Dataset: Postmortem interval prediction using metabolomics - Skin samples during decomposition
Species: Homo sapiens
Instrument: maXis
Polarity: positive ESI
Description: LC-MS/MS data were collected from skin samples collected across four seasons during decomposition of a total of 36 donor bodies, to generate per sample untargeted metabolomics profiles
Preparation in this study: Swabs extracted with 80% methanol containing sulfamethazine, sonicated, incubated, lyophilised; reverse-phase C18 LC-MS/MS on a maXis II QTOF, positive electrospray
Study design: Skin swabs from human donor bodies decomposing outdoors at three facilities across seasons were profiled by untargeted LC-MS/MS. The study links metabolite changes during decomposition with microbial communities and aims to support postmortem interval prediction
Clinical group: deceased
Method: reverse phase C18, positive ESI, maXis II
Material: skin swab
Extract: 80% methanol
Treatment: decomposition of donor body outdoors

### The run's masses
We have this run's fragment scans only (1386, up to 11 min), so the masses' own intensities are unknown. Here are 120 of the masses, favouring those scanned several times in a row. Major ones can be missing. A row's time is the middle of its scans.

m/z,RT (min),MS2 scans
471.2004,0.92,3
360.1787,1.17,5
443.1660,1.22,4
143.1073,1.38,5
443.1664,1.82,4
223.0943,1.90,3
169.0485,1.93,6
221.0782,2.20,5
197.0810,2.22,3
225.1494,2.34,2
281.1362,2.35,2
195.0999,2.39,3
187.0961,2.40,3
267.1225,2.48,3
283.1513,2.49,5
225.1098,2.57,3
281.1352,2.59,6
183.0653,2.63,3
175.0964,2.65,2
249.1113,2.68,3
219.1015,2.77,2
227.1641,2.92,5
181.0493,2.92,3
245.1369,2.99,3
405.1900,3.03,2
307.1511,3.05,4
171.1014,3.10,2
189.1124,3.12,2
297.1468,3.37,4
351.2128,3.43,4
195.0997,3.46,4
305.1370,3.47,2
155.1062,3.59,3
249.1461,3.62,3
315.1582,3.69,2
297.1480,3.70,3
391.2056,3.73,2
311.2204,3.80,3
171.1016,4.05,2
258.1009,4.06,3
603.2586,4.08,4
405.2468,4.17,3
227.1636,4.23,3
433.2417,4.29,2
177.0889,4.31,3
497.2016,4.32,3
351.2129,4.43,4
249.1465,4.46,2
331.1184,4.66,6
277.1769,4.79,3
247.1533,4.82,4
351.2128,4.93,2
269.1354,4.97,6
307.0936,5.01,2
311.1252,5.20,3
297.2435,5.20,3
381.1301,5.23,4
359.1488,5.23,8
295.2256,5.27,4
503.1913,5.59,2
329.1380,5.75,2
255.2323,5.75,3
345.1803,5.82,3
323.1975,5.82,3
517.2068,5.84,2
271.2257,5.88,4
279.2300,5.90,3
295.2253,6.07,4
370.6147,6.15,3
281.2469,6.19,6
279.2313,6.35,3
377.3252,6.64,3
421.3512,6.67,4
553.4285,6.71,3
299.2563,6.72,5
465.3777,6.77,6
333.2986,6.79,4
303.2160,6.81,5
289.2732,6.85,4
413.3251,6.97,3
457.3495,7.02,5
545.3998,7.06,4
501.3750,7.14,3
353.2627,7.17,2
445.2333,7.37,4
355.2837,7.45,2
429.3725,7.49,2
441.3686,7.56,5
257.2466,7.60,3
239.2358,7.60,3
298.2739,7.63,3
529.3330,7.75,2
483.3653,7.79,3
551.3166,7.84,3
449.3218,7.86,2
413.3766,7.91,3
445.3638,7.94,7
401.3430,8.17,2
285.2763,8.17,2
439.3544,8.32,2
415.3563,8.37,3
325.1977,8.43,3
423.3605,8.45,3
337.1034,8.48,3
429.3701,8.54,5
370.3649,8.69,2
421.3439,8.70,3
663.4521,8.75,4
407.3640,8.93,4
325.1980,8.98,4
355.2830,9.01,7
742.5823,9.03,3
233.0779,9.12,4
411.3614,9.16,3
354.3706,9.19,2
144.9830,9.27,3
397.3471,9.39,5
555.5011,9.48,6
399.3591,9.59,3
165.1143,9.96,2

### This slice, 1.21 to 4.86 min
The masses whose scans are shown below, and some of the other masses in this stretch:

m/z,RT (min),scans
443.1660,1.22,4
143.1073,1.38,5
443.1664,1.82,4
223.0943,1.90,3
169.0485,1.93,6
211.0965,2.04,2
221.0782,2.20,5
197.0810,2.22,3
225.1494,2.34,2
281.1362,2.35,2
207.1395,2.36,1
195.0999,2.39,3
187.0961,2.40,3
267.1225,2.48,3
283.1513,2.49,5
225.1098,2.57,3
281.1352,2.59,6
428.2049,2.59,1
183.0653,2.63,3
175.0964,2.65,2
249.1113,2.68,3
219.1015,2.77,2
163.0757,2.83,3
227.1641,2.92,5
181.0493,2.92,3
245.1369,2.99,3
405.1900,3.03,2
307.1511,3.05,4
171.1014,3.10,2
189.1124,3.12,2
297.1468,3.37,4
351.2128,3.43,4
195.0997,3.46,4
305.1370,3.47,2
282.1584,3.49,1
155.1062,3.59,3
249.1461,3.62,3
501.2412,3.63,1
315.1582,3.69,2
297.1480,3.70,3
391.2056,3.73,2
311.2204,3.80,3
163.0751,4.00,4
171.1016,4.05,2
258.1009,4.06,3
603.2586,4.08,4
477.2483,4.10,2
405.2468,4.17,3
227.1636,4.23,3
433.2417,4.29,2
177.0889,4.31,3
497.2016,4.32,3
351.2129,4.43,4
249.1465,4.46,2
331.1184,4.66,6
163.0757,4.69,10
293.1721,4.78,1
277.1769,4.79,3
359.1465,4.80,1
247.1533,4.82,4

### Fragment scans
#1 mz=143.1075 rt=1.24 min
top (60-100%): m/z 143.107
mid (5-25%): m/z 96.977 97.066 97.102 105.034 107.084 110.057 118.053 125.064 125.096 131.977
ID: Ion C8H15O2+, likely [M+H]+ of C8H14O2; structure open.
Candidates for C8H14O2 [M+H]+, with the chance of each:
- gamma-Octanolactone, CCCCC1CCC(=O)O1: 0.21
- 2-hydroxyoct-7-en-3-one, C=CCCCC(=O)C(C)O: 0.05
- 3-Butyldihydrofuran-2(3H)-one, CCCCC1CCOC1=O: 0.04
- 4-butyloxolan-2-one, CCCCC1COC(=O)C1: 0.04
- something else: 0.66
Fragment ions:
- 97.066 = C6H9O+ (loss of C2H6O)
- 97.102 = C7H13+ (loss of CH2O2)
- 107.084 = C8H11+ (loss of 2 H2O)
- 125.096 = C8H13O+ (loss of H2O)
- 143.107 = C8H15O2+ (precursor)

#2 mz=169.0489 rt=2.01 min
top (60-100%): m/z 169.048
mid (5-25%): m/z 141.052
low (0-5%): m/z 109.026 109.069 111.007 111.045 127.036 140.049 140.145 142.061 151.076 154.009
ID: The ion is C8H9O4+. A better scan would help confirm this.

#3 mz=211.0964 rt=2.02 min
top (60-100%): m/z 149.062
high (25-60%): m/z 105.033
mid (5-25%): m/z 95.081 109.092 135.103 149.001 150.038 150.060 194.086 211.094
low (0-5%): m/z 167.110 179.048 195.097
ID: The ion is C11H15O4+. A better scan would help confirm this. Much of the strong signal is not assigned to this ion.

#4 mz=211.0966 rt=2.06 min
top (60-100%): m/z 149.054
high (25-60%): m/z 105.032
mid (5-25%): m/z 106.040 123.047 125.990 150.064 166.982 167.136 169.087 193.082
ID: The ion is C11H15O4+. A better scan would help confirm this. Much of the strong signal is not assigned to this ion.

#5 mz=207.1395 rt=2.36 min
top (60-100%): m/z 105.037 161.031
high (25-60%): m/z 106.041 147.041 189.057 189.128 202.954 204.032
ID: Tentative composition C13H19O2+. A better scan would help confirm this.

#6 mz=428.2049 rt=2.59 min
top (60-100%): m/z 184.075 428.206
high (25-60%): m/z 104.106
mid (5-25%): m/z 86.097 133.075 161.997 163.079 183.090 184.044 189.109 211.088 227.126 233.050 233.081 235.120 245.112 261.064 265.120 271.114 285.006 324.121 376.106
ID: Small ions: 104.106 C5H14NO+, 86.097 C5H12N+. No confident formula. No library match.

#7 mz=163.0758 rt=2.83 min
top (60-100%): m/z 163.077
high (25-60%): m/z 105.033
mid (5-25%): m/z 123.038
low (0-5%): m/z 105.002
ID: The ion is C10H11O2+. May be an in-source fragment.
Fragment ions:
- 105.033 = C7H5O+ (loss of C3H6O)
- 163.077 = C10H11O2+ (precursor)

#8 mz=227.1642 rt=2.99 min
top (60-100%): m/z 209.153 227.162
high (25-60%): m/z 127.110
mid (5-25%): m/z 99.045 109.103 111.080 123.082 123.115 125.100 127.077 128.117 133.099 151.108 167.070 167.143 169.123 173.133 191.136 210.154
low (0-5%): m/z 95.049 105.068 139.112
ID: Ion C13H23O3+, likely [M+H]+ of C13H22O3; structure open.
Candidates for C13H22O3 [M+H]+, with the chance of each:
- 6,6-dimethyl-2,5,10-undecanetrione, CC(=O)CCCC(C)(C)C(=O)CCC(C)=O: 0.24
- something else: 0.76
Fragment ions:
- 95.049 = C6H7O+
- 99.045 = C5H7O2+
- 105.068 = C8H9+
- 109.103 = C8H13+
- 111.080 = C7H11O+
- 123.082 = C8H11O+
- 127.077 = C7H11O2+
- 139.112 = C9H15O+ (loss of C4H8O2)
- 167.143 = C11H19O+ (loss of C2H4O2)
- 169.123 = C10H17O2+ (loss of C3H6O)
- 173.133 = C13H17+ (loss of 3 H2O)
- 209.153 = C13H21O2+ (loss of H2O)
- 227.162 = C13H23O3+ (precursor)

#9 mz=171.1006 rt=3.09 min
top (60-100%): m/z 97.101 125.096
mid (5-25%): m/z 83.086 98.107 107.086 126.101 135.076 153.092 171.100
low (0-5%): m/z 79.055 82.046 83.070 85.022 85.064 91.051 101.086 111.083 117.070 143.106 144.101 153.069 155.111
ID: The ion is C9H15O3+.
Fragment ions:
- 79.055 = C6H7+ (loss of C3H8O3)
- 83.086 = C6H11+ (loss of C3H4O3)
- 97.101 = C7H13+ (loss of C2H2O3)
- 107.086 = C8H11+ (loss of CH2O2 + H2O)
- 125.096 = C8H13O+ (loss of CH2O2)
- 143.106 = C8H15O2+ (loss of CO)
- 153.092 = C9H13O2+ (loss of H2O)
- 171.100 = C9H15O3+ (precursor)

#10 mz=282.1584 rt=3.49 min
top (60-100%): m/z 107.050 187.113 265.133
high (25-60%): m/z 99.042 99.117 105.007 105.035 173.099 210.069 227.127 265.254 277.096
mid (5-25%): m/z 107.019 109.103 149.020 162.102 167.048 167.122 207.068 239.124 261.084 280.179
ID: Mass differences fit NH3 to 265.133. Tentative formulas, best first: C17H20N3O+ 0.92. Top candidate: [M+H]+ of C17H19N3O. If C17H20N3O+: peaks explained: 265.133 C17H17N2O+, 187.113 C13H15O+, 162.102 C9H12N3+, 107.050 C7H7O+, 105.035 C7H5O+, 99.117 C7H15+. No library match.

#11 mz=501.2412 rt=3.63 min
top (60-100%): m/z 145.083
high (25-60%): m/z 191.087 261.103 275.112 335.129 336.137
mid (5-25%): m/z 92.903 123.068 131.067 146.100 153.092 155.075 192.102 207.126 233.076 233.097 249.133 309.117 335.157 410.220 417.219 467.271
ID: No confident formula. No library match.

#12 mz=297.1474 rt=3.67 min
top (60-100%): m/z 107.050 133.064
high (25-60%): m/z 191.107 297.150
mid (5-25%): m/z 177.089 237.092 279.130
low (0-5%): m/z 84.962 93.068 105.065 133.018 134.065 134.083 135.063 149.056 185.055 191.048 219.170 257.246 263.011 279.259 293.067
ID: The ion is C19H21O3+.
Candidates for C19H20O3 [M+H]+, with the chance of each:
- 1,7-bis(4-hydroxyphenyl)-6-hepten-3-one, O=C(CCC=Cc1ccc(O)cc1)CCc1ccc(O)cc1: 0.11
- something else: 0.89
Fragment ions:
- 107.050 = C7H7O+
- 133.064 = C9H9O+
- 177.089 = C11H13O2+
- 191.107 = C12H15O2+
- 237.092 = C16H13O2+ (loss of C3H8O)
- 297.150 = C19H21O3+ (precursor)

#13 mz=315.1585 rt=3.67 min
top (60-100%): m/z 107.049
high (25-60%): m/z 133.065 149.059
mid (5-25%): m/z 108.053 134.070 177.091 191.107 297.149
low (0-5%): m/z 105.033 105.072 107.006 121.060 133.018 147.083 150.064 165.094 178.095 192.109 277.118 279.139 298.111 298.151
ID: Likely Platyphyllonol, O=C(CCc1ccc(O)cc1)CC(O)CCc1ccc(O)cc1 or a close isomer (C19H22O4, [M+H]+). Class: Diarylheptanoids.
Candidates for C19H22O4 [M+H]+, with the chance of each:
- Platyphyllonol, O=C(CCc1ccc(O)cc1)CC(O)CCc1ccc(O)cc1: 0.18
- something else: 0.82
Fragment ions:
- 107.049 = C7H7O+
- 133.065 = C9H9O+
- 149.059 = C9H9O2+
- 177.091 = C11H13O2+
- 191.107 = C12H15O2+
- 297.149 = C19H21O3+ (loss of H2O)

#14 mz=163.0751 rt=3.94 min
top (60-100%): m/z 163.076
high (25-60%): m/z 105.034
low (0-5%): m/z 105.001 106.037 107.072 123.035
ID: The ion is C10H11O2+. May be an in-source fragment.
Fragment ions:
- 105.034 = C7H5O+ (loss of C3H6O)
- 163.076 = C10H11O2+ (precursor)

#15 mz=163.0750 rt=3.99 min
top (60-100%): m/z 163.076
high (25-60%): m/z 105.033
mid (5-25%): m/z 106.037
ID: The ion is C10H11O2+.
Candidates, with the chance of each:
- Allyl benzoate, C=CCOC(=O)c1ccccc1 as [M+H]+: 0.38
- Benzoylacetone, CC(=O)CC(=O)c1ccccc1 as [M+H]+: 0.11
- 3-hydroxypropyl benzoate, O=C(OCCCO)c1ccccc1 as [M+H-H2O]+: 0.06
- something else: 0.45
Fragment ions:
- 105.033 = C7H5O+ (loss of C3H6O)
- 163.076 = C10H11O2+ (precursor)

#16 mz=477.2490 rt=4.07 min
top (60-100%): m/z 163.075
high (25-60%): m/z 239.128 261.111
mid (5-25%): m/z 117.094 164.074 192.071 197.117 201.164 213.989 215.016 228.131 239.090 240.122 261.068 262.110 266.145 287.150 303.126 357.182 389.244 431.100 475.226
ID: Ion C26H37O8+, likely [2M+H]+ of C13H18O4; structure open. Class: Benzene and substituted derivatives. This ion alone may not settle the call.
Fragment ions:
- 163.075 = C10H11O2+
- 197.117 = C11H17O3+
- 201.164 = C15H21+
- 239.090 = C12H15O5+
- 239.128 = C13H19O4+
- 261.111 = C15H17O4+
- 287.150 = C14H23O6+
- 303.126 = C17H19O5+
- 357.182 = C25H25O2+

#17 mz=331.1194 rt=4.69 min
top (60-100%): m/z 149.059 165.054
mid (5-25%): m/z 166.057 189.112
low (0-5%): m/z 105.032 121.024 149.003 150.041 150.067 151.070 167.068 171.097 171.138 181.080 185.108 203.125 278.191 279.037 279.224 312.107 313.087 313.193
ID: Ion C18H19O6+, likely [M+H]+ of C18H18O6; structure open.
Candidates for C18H18O6 [M+H]+, with the chance of each:
- O=C(OCCOCCOC(=O)c1ccc(O)cc1)c1ccccc1 (in silico): 0.15
- O=C(OCCOCCOC(=O)c1ccccc1O)c1ccccc1 (in silico): 0.03
- something else: 0.82
Fragment ions:
- 105.032 = C7H5O+
- 149.059 = C9H9O2+
- 165.054 = C9H9O3+

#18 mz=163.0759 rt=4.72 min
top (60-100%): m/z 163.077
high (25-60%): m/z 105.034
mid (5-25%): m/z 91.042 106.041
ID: The ion is C10H11O2+. May be an in-source fragment.
Fragment ions:
- 105.034 = C7H5O+ (loss of C3H6O)
- 163.077 = C10H11O2+ (precursor)

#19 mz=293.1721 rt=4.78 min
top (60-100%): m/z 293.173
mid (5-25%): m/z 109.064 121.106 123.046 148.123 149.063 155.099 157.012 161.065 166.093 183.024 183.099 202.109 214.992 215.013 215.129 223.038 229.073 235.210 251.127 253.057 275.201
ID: Mass differences fit C3H6 to 251.127, C3H9NO2 to 202.109. No confident formula. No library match.

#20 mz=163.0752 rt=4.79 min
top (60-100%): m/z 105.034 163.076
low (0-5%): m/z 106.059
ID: The ion is C10H11O2+. A better scan would help confirm this.
Candidates for C10H10O2 [M+H]+, with the chance of each:
- Benzoylacetone, CC(=O)CC(=O)c1ccccc1: 0.26
- Allyl benzoate, C=CCOC(=O)c1ccccc1: 0.19
- something else: 0.55
Fragment ions:
- 105.034 = C7H5O+ (loss of C3H6O)
- 163.076 = C10H11O2+ (precursor)

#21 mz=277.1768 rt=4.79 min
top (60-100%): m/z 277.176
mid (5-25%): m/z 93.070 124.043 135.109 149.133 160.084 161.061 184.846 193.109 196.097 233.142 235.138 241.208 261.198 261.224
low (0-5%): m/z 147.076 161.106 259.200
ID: Tentative composition C15H26NaO3+. A better scan would help confirm this.

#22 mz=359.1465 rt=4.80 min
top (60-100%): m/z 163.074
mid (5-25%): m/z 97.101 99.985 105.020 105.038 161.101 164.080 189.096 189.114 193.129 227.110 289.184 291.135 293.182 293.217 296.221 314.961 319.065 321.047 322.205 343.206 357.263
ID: Ion C20H23O6+, likely [M+H]+ of C20H22O6; structure open. A better scan would help confirm this.
Fragment ions:
- 97.101 = C7H13+
- 105.020 = C3H5O4+
- 163.074 = C10H11O2+
- 189.114 = C9H17O4+

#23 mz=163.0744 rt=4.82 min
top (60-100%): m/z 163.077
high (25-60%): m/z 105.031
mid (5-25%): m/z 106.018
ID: The ion is C10H11O2+. A better scan would help confirm this.

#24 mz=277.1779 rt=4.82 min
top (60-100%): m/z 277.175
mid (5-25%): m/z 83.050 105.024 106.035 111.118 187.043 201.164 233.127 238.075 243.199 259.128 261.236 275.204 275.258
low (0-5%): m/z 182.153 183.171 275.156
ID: Tentative composition C15H26NaO3+. A better scan would help confirm this.

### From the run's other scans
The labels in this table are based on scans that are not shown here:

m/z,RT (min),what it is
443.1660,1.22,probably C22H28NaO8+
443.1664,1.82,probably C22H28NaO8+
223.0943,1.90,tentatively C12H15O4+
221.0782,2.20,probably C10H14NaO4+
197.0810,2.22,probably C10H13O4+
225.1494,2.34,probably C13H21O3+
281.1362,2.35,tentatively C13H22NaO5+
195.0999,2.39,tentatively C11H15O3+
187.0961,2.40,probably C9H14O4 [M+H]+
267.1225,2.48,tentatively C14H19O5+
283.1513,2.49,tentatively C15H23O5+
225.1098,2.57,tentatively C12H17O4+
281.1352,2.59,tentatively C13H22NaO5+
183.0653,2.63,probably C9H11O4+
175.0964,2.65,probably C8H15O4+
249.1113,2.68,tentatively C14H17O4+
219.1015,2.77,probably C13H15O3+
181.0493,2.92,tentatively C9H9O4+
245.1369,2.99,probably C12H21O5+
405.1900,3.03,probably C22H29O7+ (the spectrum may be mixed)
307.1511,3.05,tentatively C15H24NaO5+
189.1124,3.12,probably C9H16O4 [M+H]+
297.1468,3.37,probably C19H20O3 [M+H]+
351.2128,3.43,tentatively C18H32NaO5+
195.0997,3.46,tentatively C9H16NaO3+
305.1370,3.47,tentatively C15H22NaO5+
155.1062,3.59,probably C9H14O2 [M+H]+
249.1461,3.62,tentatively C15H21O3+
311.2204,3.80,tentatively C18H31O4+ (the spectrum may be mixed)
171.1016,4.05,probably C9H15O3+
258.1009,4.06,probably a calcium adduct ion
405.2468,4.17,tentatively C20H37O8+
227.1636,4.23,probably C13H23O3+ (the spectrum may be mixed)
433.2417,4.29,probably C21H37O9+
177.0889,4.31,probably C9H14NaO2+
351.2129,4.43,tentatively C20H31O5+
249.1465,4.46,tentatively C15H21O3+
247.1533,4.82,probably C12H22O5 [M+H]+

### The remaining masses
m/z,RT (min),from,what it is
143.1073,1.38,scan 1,probably C8H14O2 [M+H]+
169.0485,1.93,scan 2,probably C8H9O4+
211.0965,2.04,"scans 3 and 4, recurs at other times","probably C11H15O4+ (the spectrum may be mixed) (perhaps background, or a peak's tail)"
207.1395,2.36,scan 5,tentatively C13H19O2+
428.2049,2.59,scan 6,unknown
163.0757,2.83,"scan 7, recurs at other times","C10H11O2+ (perhaps background, or a peak's tail)"
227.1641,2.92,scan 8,probably C13H22O3 [M+H]+
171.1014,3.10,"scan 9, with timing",probably [M+H-H2O]+ of the molecule that gives 189.1124 (C9H16O4)
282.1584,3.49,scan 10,unknown
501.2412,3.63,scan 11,unknown
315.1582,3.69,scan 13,"likely Platyphyllonol or an isomer, C19H22O4 [M+H]+"
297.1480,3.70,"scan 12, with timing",probably [M+H-H2O]+ of the molecule that gives 315.1582 (likely Platyphyllonol or an isomer)
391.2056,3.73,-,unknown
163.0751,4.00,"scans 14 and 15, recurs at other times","C10H11O2+ (perhaps background, or a peak's tail)"
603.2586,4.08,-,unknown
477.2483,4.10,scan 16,probably C13H18O4 [2M+H]+
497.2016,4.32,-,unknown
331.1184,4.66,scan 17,probably C18H18O6 [M+H]+
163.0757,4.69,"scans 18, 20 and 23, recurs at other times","C10H11O2+ (perhaps background, or a peak's tail)"
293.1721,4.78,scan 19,unknown
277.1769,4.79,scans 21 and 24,tentatively C15H26NaO3+
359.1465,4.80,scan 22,probably C20H22O6 [M+H]+

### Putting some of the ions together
- At 3.12 min, 2 masses probably come from one molecule, C9H16O4: 189.1124 [M+H]+ and 171.1014 [M+H-H2O]+.
- At 3.69 min, 2 masses probably come from one molecule, likely Platyphyllonol or an isomer (C19H22O4): 315.1582 [M+H]+ and 297.1480 [M+H-H2O]+.